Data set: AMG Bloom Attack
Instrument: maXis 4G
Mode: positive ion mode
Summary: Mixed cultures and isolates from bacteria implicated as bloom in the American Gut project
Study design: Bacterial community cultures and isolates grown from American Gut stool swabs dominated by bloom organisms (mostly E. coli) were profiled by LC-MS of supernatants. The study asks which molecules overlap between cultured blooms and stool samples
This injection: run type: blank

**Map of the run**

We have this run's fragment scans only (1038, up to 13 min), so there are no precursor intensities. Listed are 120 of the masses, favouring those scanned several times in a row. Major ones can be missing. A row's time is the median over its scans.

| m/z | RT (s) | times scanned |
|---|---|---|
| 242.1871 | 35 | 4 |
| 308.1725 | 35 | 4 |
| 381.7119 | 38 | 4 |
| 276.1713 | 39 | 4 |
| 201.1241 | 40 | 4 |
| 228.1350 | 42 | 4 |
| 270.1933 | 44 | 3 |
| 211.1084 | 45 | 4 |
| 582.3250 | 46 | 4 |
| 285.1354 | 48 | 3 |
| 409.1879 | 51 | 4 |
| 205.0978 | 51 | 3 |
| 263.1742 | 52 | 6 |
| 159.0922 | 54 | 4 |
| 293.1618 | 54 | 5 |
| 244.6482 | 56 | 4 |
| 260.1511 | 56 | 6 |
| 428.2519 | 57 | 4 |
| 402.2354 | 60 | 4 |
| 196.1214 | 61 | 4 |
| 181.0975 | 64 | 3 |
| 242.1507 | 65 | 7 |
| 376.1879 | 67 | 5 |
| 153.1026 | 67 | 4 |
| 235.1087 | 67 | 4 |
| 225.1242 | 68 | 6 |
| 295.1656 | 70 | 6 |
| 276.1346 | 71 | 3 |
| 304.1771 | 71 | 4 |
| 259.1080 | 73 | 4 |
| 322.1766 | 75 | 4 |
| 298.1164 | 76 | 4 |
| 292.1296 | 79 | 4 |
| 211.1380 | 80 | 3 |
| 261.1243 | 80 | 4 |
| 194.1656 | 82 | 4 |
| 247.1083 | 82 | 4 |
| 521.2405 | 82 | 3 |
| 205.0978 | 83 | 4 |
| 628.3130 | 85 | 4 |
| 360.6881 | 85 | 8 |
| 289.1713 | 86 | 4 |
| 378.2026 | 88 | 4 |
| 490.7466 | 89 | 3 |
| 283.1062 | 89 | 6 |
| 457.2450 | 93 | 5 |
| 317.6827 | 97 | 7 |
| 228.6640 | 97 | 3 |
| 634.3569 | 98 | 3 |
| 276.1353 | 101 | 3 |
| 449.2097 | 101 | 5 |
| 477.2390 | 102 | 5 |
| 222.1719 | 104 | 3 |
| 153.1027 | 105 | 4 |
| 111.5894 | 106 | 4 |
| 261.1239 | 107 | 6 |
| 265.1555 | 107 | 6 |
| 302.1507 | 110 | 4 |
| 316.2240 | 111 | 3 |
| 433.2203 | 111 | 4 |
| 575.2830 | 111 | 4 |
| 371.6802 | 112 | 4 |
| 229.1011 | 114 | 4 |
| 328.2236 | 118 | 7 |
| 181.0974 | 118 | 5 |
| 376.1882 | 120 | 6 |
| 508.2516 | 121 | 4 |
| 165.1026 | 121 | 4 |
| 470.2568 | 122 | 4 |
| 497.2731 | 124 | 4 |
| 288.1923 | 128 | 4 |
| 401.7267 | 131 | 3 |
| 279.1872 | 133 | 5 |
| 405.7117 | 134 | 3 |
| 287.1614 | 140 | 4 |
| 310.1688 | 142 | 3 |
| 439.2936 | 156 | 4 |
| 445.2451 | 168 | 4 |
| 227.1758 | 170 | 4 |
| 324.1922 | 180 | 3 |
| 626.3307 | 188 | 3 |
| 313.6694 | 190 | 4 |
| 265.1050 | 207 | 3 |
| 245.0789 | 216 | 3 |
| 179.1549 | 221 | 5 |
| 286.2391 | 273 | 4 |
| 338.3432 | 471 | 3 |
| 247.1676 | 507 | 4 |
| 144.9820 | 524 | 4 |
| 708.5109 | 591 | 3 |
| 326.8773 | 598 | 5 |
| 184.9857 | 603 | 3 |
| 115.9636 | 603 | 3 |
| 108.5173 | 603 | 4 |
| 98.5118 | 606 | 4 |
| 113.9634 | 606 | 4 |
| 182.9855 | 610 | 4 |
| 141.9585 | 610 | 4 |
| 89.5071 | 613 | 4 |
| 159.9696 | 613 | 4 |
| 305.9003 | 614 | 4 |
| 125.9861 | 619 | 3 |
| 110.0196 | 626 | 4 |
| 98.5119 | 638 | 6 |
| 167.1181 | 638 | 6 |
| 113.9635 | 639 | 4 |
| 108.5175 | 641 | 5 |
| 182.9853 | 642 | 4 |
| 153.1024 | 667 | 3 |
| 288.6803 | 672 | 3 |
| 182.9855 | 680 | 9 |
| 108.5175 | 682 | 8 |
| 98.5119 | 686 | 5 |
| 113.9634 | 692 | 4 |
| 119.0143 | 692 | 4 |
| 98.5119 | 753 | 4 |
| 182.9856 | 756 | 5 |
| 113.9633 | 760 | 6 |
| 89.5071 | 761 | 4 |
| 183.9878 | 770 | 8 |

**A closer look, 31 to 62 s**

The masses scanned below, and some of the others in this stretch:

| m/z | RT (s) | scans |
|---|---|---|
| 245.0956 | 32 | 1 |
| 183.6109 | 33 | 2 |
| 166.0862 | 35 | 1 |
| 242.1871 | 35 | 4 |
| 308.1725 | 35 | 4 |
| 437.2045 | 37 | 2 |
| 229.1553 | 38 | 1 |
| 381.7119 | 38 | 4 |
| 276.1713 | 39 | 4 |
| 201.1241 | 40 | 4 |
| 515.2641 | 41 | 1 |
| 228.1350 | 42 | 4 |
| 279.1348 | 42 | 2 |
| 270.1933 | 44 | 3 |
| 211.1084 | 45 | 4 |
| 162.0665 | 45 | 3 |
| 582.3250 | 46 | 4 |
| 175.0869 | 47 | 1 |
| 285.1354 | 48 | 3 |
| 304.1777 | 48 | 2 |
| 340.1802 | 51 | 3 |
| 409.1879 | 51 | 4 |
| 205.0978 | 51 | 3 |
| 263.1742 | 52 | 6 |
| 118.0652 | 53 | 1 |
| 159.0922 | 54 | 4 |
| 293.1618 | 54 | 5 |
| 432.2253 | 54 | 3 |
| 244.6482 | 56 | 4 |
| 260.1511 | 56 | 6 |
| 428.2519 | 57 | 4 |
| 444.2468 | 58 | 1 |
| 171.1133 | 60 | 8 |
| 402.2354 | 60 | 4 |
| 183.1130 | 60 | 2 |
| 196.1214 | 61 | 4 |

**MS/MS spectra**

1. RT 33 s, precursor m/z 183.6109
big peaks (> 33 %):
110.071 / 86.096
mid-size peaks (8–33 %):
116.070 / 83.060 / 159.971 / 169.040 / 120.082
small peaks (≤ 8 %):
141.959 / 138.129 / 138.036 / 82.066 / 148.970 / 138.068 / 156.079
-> No annotation.

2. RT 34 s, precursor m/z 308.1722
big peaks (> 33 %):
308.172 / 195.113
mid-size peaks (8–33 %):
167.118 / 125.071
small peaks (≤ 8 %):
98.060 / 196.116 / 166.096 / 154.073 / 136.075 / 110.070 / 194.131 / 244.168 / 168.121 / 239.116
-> C14H22N5O3+; most likely C14H21N5O3 as [M+H]+. No structure assigned. Confidence 0.82.
Peaks: m/z 98.060 C5H8NO+; m/z 125.071 C6H9N2O+; m/z 167.118 C9H15N2O+; m/z 195.113 C10H15N2O2+; m/z 308.172 C14H22N5O3+ (precursor)

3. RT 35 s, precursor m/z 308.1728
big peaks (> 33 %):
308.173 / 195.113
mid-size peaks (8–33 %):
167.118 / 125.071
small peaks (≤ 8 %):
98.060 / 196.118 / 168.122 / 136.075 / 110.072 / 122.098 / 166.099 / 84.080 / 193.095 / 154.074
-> C14H22N5O3+; most likely C14H21N5O3 as [M+H]+. No structure assigned. Confidence 0.82.
Peaks: m/z 98.060 C5H8NO+; m/z 125.071 C6H9N2O+; m/z 167.118 C9H15N2O+; m/z 195.113 C10H15N2O2+; m/z 308.173 C14H22N5O3+ (precursor)

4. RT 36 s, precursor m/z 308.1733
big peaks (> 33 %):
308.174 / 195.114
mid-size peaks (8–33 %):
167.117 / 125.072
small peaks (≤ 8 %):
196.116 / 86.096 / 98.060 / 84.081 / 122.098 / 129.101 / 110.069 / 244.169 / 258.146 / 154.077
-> C14H22N5O3+; most likely C14H21N5O3 as [M+H]+. No structure assigned. Confidence 0.79.
Peaks: m/z 84.081 C5H10N+; m/z 86.096 C5H12N+; m/z 98.060 C5H8NO+; m/z 122.098 C8H12N+; m/z 125.072 C6H9N2O+; m/z 129.101 C6H13N2O+; m/z 167.117 C9H15N2O+; m/z 195.114 C10H15N2O2+; m/z 308.174 C14H22N5O3+ (precursor)

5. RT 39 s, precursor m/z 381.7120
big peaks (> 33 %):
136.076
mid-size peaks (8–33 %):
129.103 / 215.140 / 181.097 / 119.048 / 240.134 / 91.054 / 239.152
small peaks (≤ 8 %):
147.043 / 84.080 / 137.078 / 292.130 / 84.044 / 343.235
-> Low-mass fragments fit 91.054 C7H7+, 84.080 C5H10N+.

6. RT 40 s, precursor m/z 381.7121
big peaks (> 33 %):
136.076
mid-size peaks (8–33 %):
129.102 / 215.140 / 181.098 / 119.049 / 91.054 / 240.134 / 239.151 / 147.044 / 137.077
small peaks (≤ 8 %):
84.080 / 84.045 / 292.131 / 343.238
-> Low-mass fragments fit 84.080 C5H10N+, 84.045 C4H6NO+.

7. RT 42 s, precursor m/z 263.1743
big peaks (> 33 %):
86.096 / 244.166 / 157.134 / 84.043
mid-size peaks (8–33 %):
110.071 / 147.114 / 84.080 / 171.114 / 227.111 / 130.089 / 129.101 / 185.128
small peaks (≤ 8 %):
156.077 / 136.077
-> Low-mass fragments fit 86.096 C5H12N+, 84.080 C5H10N+.

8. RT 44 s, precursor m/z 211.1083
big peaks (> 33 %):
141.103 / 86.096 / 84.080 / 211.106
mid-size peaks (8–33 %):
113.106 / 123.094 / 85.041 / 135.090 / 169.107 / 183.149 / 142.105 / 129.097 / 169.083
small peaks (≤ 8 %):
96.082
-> Best ion formula, uncertain: C10H15N2O3+. Confidence 0.63.
Peaks: m/z 84.080 C5H10N+; m/z 85.041 C3H5N2O+; m/z 86.096 C5H12N+; m/z 96.082 C6H10N+; m/z 113.106 C6H13N2+ (loss of C4H2O3); m/z 135.090 C8H11N2+ (loss of C2H4O3); m/z 141.103 C7H13N2O+ (loss of C3H2O2); m/z 211.106 C10H15N2O3+ (precursor)

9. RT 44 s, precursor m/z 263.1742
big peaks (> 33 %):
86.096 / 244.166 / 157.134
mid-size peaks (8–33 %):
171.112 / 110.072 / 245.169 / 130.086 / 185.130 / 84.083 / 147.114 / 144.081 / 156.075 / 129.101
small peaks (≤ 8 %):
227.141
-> Low-mass fragments fit 144.081 C10H10N+, 86.096 C5H12N+.

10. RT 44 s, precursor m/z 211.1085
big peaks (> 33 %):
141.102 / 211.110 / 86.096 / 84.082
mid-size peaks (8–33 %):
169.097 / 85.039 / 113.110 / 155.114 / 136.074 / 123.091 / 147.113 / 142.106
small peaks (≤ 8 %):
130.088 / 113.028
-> Precursor loses C2H2O to 169.097. Low-mass fragments fit 130.088 C6H12NO2+, 86.096 C5H12N+, 85.039 C3H5N2O+, 84.082 C5H10N+. Candidate ion formulas, none certain: C10H15N2O3+, score 0.31.

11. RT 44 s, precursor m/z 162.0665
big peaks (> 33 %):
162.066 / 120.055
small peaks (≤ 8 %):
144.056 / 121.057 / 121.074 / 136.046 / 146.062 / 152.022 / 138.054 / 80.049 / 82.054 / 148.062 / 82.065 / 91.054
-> C8H8N3O+; most likely C8H7N3O as [M+H]+. No structure assigned. Confidence 0.97.
Candidates for C8H7N3O [M+H]+, with the chance of each: 4-Acetylimidazo[4,5-c]pyridine, CC(=O)c1nccc2nc[nH]c12: 18%; 1-(7H-pyrrolo[2,3-d]pyrimidin-4-yl)ethanone, CC(=O)c1ncnc2[nH]ccc12: 3%; none of these: 79%
Peaks: m/z 120.055 C6H6N3+ (loss of C2H2O); m/z 144.056 C8H6N3+ (loss of H2O); m/z 162.066 C8H8N3O+ (precursor)

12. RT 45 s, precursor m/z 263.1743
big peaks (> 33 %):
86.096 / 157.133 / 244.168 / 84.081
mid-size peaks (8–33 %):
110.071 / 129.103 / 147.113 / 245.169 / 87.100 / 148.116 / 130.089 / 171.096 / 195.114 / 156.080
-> Best ion formula, uncertain: C15H23N2O2+. A better scan would help confirm this. Confidence 0.62.
Peaks: m/z 84.081 C5H10N+; m/z 86.096 C5H12N+; m/z 129.103 C6H13N2O+; m/z 147.113 C6H15N2O2+; m/z 157.133 C8H17N2O+; m/z 195.114 C10H15N2O2+ (loss of C5H8)

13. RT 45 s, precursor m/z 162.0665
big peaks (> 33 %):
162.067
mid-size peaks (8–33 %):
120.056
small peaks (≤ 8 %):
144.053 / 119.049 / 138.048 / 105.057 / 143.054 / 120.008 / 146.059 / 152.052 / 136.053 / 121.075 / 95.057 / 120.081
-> C8H8N3O+; most likely C8H7N3O as [M+H]+. No structure assigned. A better scan would help confirm this. Confidence 0.93.
Candidates for C8H7N3O [M+H]+, with the chance of each: 4-Acetylimidazo[4,5-c]pyridine, CC(=O)c1nccc2nc[nH]c12: 17%; 1-(7H-pyrrolo[2,3-d]pyrimidin-4-yl)ethanone, CC(=O)c1ncnc2[nH]ccc12: 3%; none of these: 80%
Peaks: m/z 120.056 C6H6N3+ (loss of C2H2O); m/z 162.067 C8H8N3O+ (precursor)

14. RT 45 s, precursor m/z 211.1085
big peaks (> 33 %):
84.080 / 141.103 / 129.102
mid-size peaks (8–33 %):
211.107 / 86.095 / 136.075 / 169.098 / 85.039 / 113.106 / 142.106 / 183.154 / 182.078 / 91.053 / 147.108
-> Best ion formula, uncertain: C10H15N2O3+. Confidence 0.76.
Peaks: m/z 84.080 C5H10N+; m/z 85.039 C3H5N2O+; m/z 86.095 C5H12N+; m/z 91.053 C7H7+; m/z 113.106 C6H13N2+ (loss of C4H2O3); m/z 129.102 C6H13N2O+ (loss of C4H2O2); m/z 136.075 C8H10NO+ (loss of C2H5NO2); m/z 141.103 C7H13N2O+ (loss of C3H2O2); m/z 169.098 C8H13N2O2+ (loss of C2H2O); m/z 211.107 C10H15N2O3+ (precursor)

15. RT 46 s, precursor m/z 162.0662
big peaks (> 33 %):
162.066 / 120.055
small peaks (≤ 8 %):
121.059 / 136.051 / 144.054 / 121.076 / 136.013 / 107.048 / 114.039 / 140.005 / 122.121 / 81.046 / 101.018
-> C8H8N3O+; most likely C8H7N3O as [M+H]+. No structure assigned. A better scan would help confirm this. Confidence 0.93.
Candidates for C8H7N3O [M+H]+, with the chance of each: 4-Acetylimidazo[4,5-c]pyridine, CC(=O)c1nccc2nc[nH]c12: 17%; 1-(7H-pyrrolo[2,3-d]pyrimidin-4-yl)ethanone, CC(=O)c1ncnc2[nH]ccc12: 3%; none of these: 80%
Peaks: m/z 81.046 C4H5N2+ (loss of C4H3NO); m/z 107.048 C7H7O+ (loss of CHN3); m/z 120.055 C6H6N3+ (loss of C2H2O); m/z 136.051 C6H6N3O+ (loss of C2H2); m/z 144.054 C8H6N3+ (loss of H2O); m/z 162.066 C8H8N3O+ (precursor)

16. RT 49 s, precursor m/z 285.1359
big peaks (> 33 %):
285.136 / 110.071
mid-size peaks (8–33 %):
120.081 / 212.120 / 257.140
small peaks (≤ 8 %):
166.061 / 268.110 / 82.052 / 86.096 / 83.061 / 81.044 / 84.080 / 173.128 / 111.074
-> Tentatively CYCLO(-HIS-PHE), O=C1NC(Cc2cnc[nH]2)C(=O)NC1Cc1ccccc1 or a related isomer (C15H16N4O2, [M+H]+). Confidence 0.70.
Peaks: m/z 81.044 C4H5N2+; m/z 83.061 C4H7N2+; m/z 84.080 C5H10N+; m/z 86.096 C5H12N+; m/z 110.071 C5H8N3+; m/z 120.081 C8H10N+; m/z 166.061 C7H8N3O2+; m/z 257.140 C14H17N4O+ (loss of CO); m/z 268.110 C15H14N3O2+ (loss of NH3); m/z 285.136 C15H17N4O2+ (precursor)

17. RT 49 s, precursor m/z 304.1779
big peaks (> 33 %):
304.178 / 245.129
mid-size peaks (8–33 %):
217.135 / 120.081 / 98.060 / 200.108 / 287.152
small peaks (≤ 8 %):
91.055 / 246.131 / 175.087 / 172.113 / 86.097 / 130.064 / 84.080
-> Likely N=C(N)NCCCC1NC(=O)C(Cc2ccccc2)NC1=O or a close isomer (C15H21N5O2, [M+H]+). Confidence 0.78. Class: Carboxylic acids and derivatives.
Peaks: m/z 84.080 C5H10N+; m/z 86.097 C5H12N+; m/z 91.055 C7H7+; m/z 98.060 C5H8NO+; m/z 120.081 C8H10N+; m/z 130.064 C9H8N+; m/z 172.113 C12H14N+; m/z 175.087 C10H11N2O+; m/z 200.108 C13H14NO+; m/z 217.135 C13H17N2O+ (loss of C2H5N3O); m/z 245.129 C14H17N2O2+ (loss of CH5N3); m/z 287.152 C15H19N4O2+ (loss of NH3); m/z 304.178 C15H22N5O2+ (precursor)

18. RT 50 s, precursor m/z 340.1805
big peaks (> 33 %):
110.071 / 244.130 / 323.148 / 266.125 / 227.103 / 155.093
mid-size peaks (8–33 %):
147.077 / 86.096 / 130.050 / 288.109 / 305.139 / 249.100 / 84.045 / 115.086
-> Low-mass fragments fit 115.086 C5H11N2O+, 86.096 C5H12N+, 84.045 C4H6NO+.

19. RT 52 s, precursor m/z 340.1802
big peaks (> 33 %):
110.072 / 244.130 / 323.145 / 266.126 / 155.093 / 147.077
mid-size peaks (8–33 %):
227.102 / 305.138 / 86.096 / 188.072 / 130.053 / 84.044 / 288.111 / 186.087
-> Low-mass fragments fit 86.096 C5H12N+.

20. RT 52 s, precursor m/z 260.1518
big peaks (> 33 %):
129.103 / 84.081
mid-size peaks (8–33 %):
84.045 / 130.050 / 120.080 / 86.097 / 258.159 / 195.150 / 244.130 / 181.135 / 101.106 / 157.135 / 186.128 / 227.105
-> Low-mass fragments fit 101.106 C5H13N2+, 86.097 C5H12N+, 84.081 C5H10N+, 84.045 C4H6NO+. Candidate ion formulas, none certain: C13H18N5O+, score 0.44.

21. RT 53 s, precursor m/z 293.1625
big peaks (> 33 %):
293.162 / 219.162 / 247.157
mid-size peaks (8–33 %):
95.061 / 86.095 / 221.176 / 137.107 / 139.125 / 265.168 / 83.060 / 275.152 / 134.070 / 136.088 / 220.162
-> Ion formula C14H21N4O3+; adduct and structure open. Confidence 0.99. Class: Carboxylic acids and derivatives.
Candidates for C14H20N4O3 [M+H]+, with the chance of each: CC(C)CC1NC=CN(C(Cc2cnc[nH]2)C(=O)O)C1=O (in silico): 10%; none of these: 90%
Peaks: m/z 83.060 C4H7N2+; m/z 86.095 C5H12N+; m/z 95.061 C5H7N2+; m/z 134.070 C7H8N3+; m/z 137.107 C8H13N2+; m/z 221.176 C12H21N4+ (loss of C2O3); m/z 247.157 C13H19N4O+ (loss of CH2O2); m/z 265.168 C13H21N4O2+ (loss of CO); m/z 275.152 C14H19N4O2+ (loss of H2O); m/z 293.162 C14H21N4O3+ (precursor)

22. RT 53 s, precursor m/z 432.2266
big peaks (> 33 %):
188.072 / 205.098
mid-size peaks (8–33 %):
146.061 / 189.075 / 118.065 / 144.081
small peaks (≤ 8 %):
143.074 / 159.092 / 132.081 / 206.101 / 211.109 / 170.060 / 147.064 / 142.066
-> Tentatively CC(C)CC(NC(=O)C(N)CC(N)=O)C(=O)NC(Cc1c[nH]c2ccccc12)C(=O)O or a related isomer (C21H29N5O5, [M+H]+). Confidence 0.52.
Candidates for C21H29N5O5 [M+H]+, with the chance of each: CC(C)CC(NC(=O)C(N)CC(N)=O)C(=O)NC(Cc1c[nH]c2ccccc12)C(=O)O: 23%; CCC(C)C(NC(=O)C(N)CC(N)=O)C(=O)NC(Cc1c[nH]c2ccccc12)C(=O)O: 7%; none of these: 70%
Peaks: m/z 118.065 C8H8N+; m/z 132.081 C9H10N+; m/z 144.081 C10H10N+; m/z 146.061 C9H8NO+; m/z 159.092 C10H11N2+; m/z 188.072 C11H10NO2+; m/z 205.098 C11H13N2O2+

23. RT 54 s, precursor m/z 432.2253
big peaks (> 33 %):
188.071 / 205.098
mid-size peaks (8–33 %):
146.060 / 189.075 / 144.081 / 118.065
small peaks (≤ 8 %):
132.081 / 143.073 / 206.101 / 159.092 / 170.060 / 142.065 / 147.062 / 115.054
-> Tentatively CC(C)CC(NC(=O)C(N)CC(N)=O)C(=O)NC(Cc1c[nH]c2ccccc12)C(=O)O or a related isomer (C21H29N5O5, [M+H]+). Confidence 0.52.
Candidates for C21H29N5O5 [M+H]+, with the chance of each: CC(C)CC(NC(=O)C(N)CC(N)=O)C(=O)NC(Cc1c[nH]c2ccccc12)C(=O)O: 23%; CCC(C)C(NC(=O)C(N)CC(N)=O)C(=O)NC(Cc1c[nH]c2ccccc12)C(=O)O: 7%; none of these: 70%
Peaks: m/z 118.065 C8H8N+; m/z 132.081 C9H10N+; m/z 144.081 C10H10N+; m/z 146.060 C9H8NO+; m/z 159.092 C10H11N2+; m/z 188.071 C11H10NO2+; m/z 205.098 C11H13N2O2+

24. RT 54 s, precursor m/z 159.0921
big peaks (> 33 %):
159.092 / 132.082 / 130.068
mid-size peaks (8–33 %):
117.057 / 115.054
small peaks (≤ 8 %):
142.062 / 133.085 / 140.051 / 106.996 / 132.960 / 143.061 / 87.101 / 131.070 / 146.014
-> C10H11N2+; most likely C10H10N2 as [M+H]+. No structure assigned. A better scan would help confirm this. Confidence 0.90.
Candidates for C10H10N2 [M+H]+, with the chance of each: 1,2,3,4-tetrahydropyrrolo[2,3-b]indole, c1ccc2c3c([nH]c2c1)NCC3: 26%; 4-(1H-pyridin-4-ylidene)-1H-pyridine, C1=CC(=C2C=CNC=C2)C=CN1: 6%; 3-(aziridin-2-yl)-1H-indole, c1ccc2c(C3CN3)c[nH]c2c1: 4%; 1,2,3,4-tetrahydropyrrolo[3,4-b]indole, c1ccc2c3c([nH]c2c1)CNC3: 4%; 2-(1H-indol-3-yl)ethanimine, N=CCc1c[nH]c2ccccc12: 3%; none of these: 57%
Peaks: m/z 115.054 C9H7+ (loss of CH4N2); m/z 132.082 C9H10N+ (loss of HCN); m/z 143.061 C9H7N2+ (loss of CH4); m/z 159.092 C10H11N2+ (precursor)

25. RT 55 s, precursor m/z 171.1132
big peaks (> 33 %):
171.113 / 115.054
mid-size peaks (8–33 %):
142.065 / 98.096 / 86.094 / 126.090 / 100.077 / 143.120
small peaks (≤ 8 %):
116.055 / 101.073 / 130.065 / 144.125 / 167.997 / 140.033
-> Ion formula C8H15N2O2+; adduct and structure open. A better scan would help confirm this.

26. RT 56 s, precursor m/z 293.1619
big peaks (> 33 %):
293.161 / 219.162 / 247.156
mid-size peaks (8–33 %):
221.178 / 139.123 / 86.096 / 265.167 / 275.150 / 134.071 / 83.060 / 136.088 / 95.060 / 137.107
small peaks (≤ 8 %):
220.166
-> Ion formula C14H21N4O3+; adduct and structure open. Confidence 0.99. Class: Carboxylic acids and derivatives.
Candidates for C14H20N4O3 [M+H]+, with the chance of each: CC(C)CC1NC=CN(C(Cc2cnc[nH]2)C(=O)O)C1=O (in silico): 10%; none of these: 90%
Peaks: m/z 83.060 C4H7N2+; m/z 86.096 C5H12N+; m/z 95.060 C5H7N2+; m/z 134.071 C7H8N3+; m/z 136.088 C7H10N3+; m/z 137.107 C8H13N2+; m/z 139.123 C8H15N2+; m/z 221.178 C12H21N4+ (loss of C2O3); m/z 247.156 C13H19N4O+ (loss of CH2O2); m/z 265.167 C13H21N4O2+ (loss of CO); m/z 275.150 C14H19N4O2+ (loss of H2O); m/z 293.161 C14H21N4O3+ (precursor)

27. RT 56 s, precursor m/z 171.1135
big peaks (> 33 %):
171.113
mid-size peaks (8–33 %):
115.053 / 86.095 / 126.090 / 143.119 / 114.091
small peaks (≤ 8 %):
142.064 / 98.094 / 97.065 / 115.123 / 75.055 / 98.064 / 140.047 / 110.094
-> C8H15N2O2+; most likely C8H14N2O2 as [M+H]+. No structure assigned.

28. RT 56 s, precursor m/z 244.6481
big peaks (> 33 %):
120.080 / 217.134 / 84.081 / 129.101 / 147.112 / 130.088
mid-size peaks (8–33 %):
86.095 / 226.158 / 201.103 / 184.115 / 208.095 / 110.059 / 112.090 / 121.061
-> No annotation.

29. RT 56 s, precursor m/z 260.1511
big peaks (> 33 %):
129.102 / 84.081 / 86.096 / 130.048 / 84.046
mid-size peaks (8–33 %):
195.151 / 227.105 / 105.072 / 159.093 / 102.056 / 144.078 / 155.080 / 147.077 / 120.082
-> Best ion formula, uncertain: C12H22NO5+. The call may need more than this one scan. Confidence 0.68.
Peaks: m/z 84.046 C4H6NO+; m/z 84.081 C5H10N+; m/z 86.096 C5H12N+; m/z 102.056 C4H8NO2+; m/z 120.082 C8H10N+; m/z 130.048 C5H8NO3+

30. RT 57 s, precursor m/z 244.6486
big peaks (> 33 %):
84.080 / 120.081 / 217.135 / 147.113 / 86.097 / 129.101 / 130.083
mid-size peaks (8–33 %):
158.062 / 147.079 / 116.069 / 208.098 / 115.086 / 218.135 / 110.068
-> Not annotated.

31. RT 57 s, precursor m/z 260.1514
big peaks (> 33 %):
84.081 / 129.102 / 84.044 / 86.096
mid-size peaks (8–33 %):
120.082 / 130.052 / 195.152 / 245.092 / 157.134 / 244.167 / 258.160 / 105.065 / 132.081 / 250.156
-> Best ion formula, uncertain: C13H18N5O+. The call may need more than this one scan. Confidence 0.75.
Candidates for C13H17N5O [M+H]+, with the chance of each: 1,N6-Hydroxy-epoxyoctenal-adenine, CCCCCC(O)c1cnc2c3[nH]cnc3ncn12: 44%; none of these: 56%
Peaks: m/z 84.044 C4H6NO+; m/z 84.081 C5H10N+; m/z 86.096 C5H12N+; m/z 120.082 C8H10N+; m/z 129.102 C6H13N2O+; m/z 132.081 C9H10N+

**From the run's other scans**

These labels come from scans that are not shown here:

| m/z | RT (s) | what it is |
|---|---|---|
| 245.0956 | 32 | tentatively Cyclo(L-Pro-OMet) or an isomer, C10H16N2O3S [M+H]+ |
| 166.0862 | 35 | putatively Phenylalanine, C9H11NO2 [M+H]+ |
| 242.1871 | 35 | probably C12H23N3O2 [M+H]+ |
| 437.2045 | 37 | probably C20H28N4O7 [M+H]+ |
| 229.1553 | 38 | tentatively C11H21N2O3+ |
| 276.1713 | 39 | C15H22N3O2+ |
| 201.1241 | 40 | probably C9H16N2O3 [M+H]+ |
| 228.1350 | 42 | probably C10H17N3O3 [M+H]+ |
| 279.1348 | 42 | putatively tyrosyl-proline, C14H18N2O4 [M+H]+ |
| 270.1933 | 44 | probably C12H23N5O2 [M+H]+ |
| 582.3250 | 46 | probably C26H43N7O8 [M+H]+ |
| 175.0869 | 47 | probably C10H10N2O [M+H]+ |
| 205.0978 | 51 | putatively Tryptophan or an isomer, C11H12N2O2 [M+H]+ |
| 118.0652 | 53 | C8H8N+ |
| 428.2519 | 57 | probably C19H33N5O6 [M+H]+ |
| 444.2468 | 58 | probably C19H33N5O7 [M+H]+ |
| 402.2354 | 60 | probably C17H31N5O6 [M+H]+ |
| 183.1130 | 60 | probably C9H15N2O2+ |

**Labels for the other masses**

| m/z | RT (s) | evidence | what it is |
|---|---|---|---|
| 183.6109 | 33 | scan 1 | unlabelled |
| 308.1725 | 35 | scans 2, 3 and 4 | probably C14H21N5O3 [M+H]+ |
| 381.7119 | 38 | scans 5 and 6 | unlabelled |
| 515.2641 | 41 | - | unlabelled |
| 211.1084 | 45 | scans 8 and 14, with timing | probably [M+H-NH3]+ of the molecule that gives 228.1350 (C10H17N3O3) |
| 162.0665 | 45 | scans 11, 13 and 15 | probably C8H7N3O [M+H]+ |
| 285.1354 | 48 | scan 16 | tentatively CYCLO(-HIS-PHE) or an isomer, C15H16N4O2 [M+H]+ |
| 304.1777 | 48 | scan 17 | likely N=C(N)NCCCC1NC(=O)C(Cc2ccccc2)NC1=O or an isomer, C15H21N5O2 [M+H]+ |
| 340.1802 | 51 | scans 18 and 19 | unlabelled |
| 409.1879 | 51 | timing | probably [2M+H]+ of the molecule that gives 205.0978 (putatively Tryptophan or an isomer) |
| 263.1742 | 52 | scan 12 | tentatively C15H23N2O2+ |
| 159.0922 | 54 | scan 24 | probably C10H10N2 [M+H]+ |
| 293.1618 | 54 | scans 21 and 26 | C14H21N4O3+ |
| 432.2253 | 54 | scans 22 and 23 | tentatively CC(C)CC(NC(=O)C(N)CC(N)=O)C(=O)NC(Cc1c[nH]c2ccccc12)C(=O)O or an isomer, C21H29N5O5 [M+H]+ |
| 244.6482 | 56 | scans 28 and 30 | unlabelled |
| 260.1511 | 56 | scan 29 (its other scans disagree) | tentatively C12H22NO5+ |
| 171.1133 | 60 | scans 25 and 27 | probably C8H14N2O2 [M+H]+ |
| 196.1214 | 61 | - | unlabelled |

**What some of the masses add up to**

- At 42 s, 2 masses probably come from one molecule, C10H17N3O3: 228.1350 [M+H]+ and 211.1084 [M+H-NH3]+.
- At 51 s, 2 masses probably come from one molecule, putatively Tryptophan or an isomer (C11H12N2O2): 205.0978 [M+H]+ and 409.1879 [2M+H]+.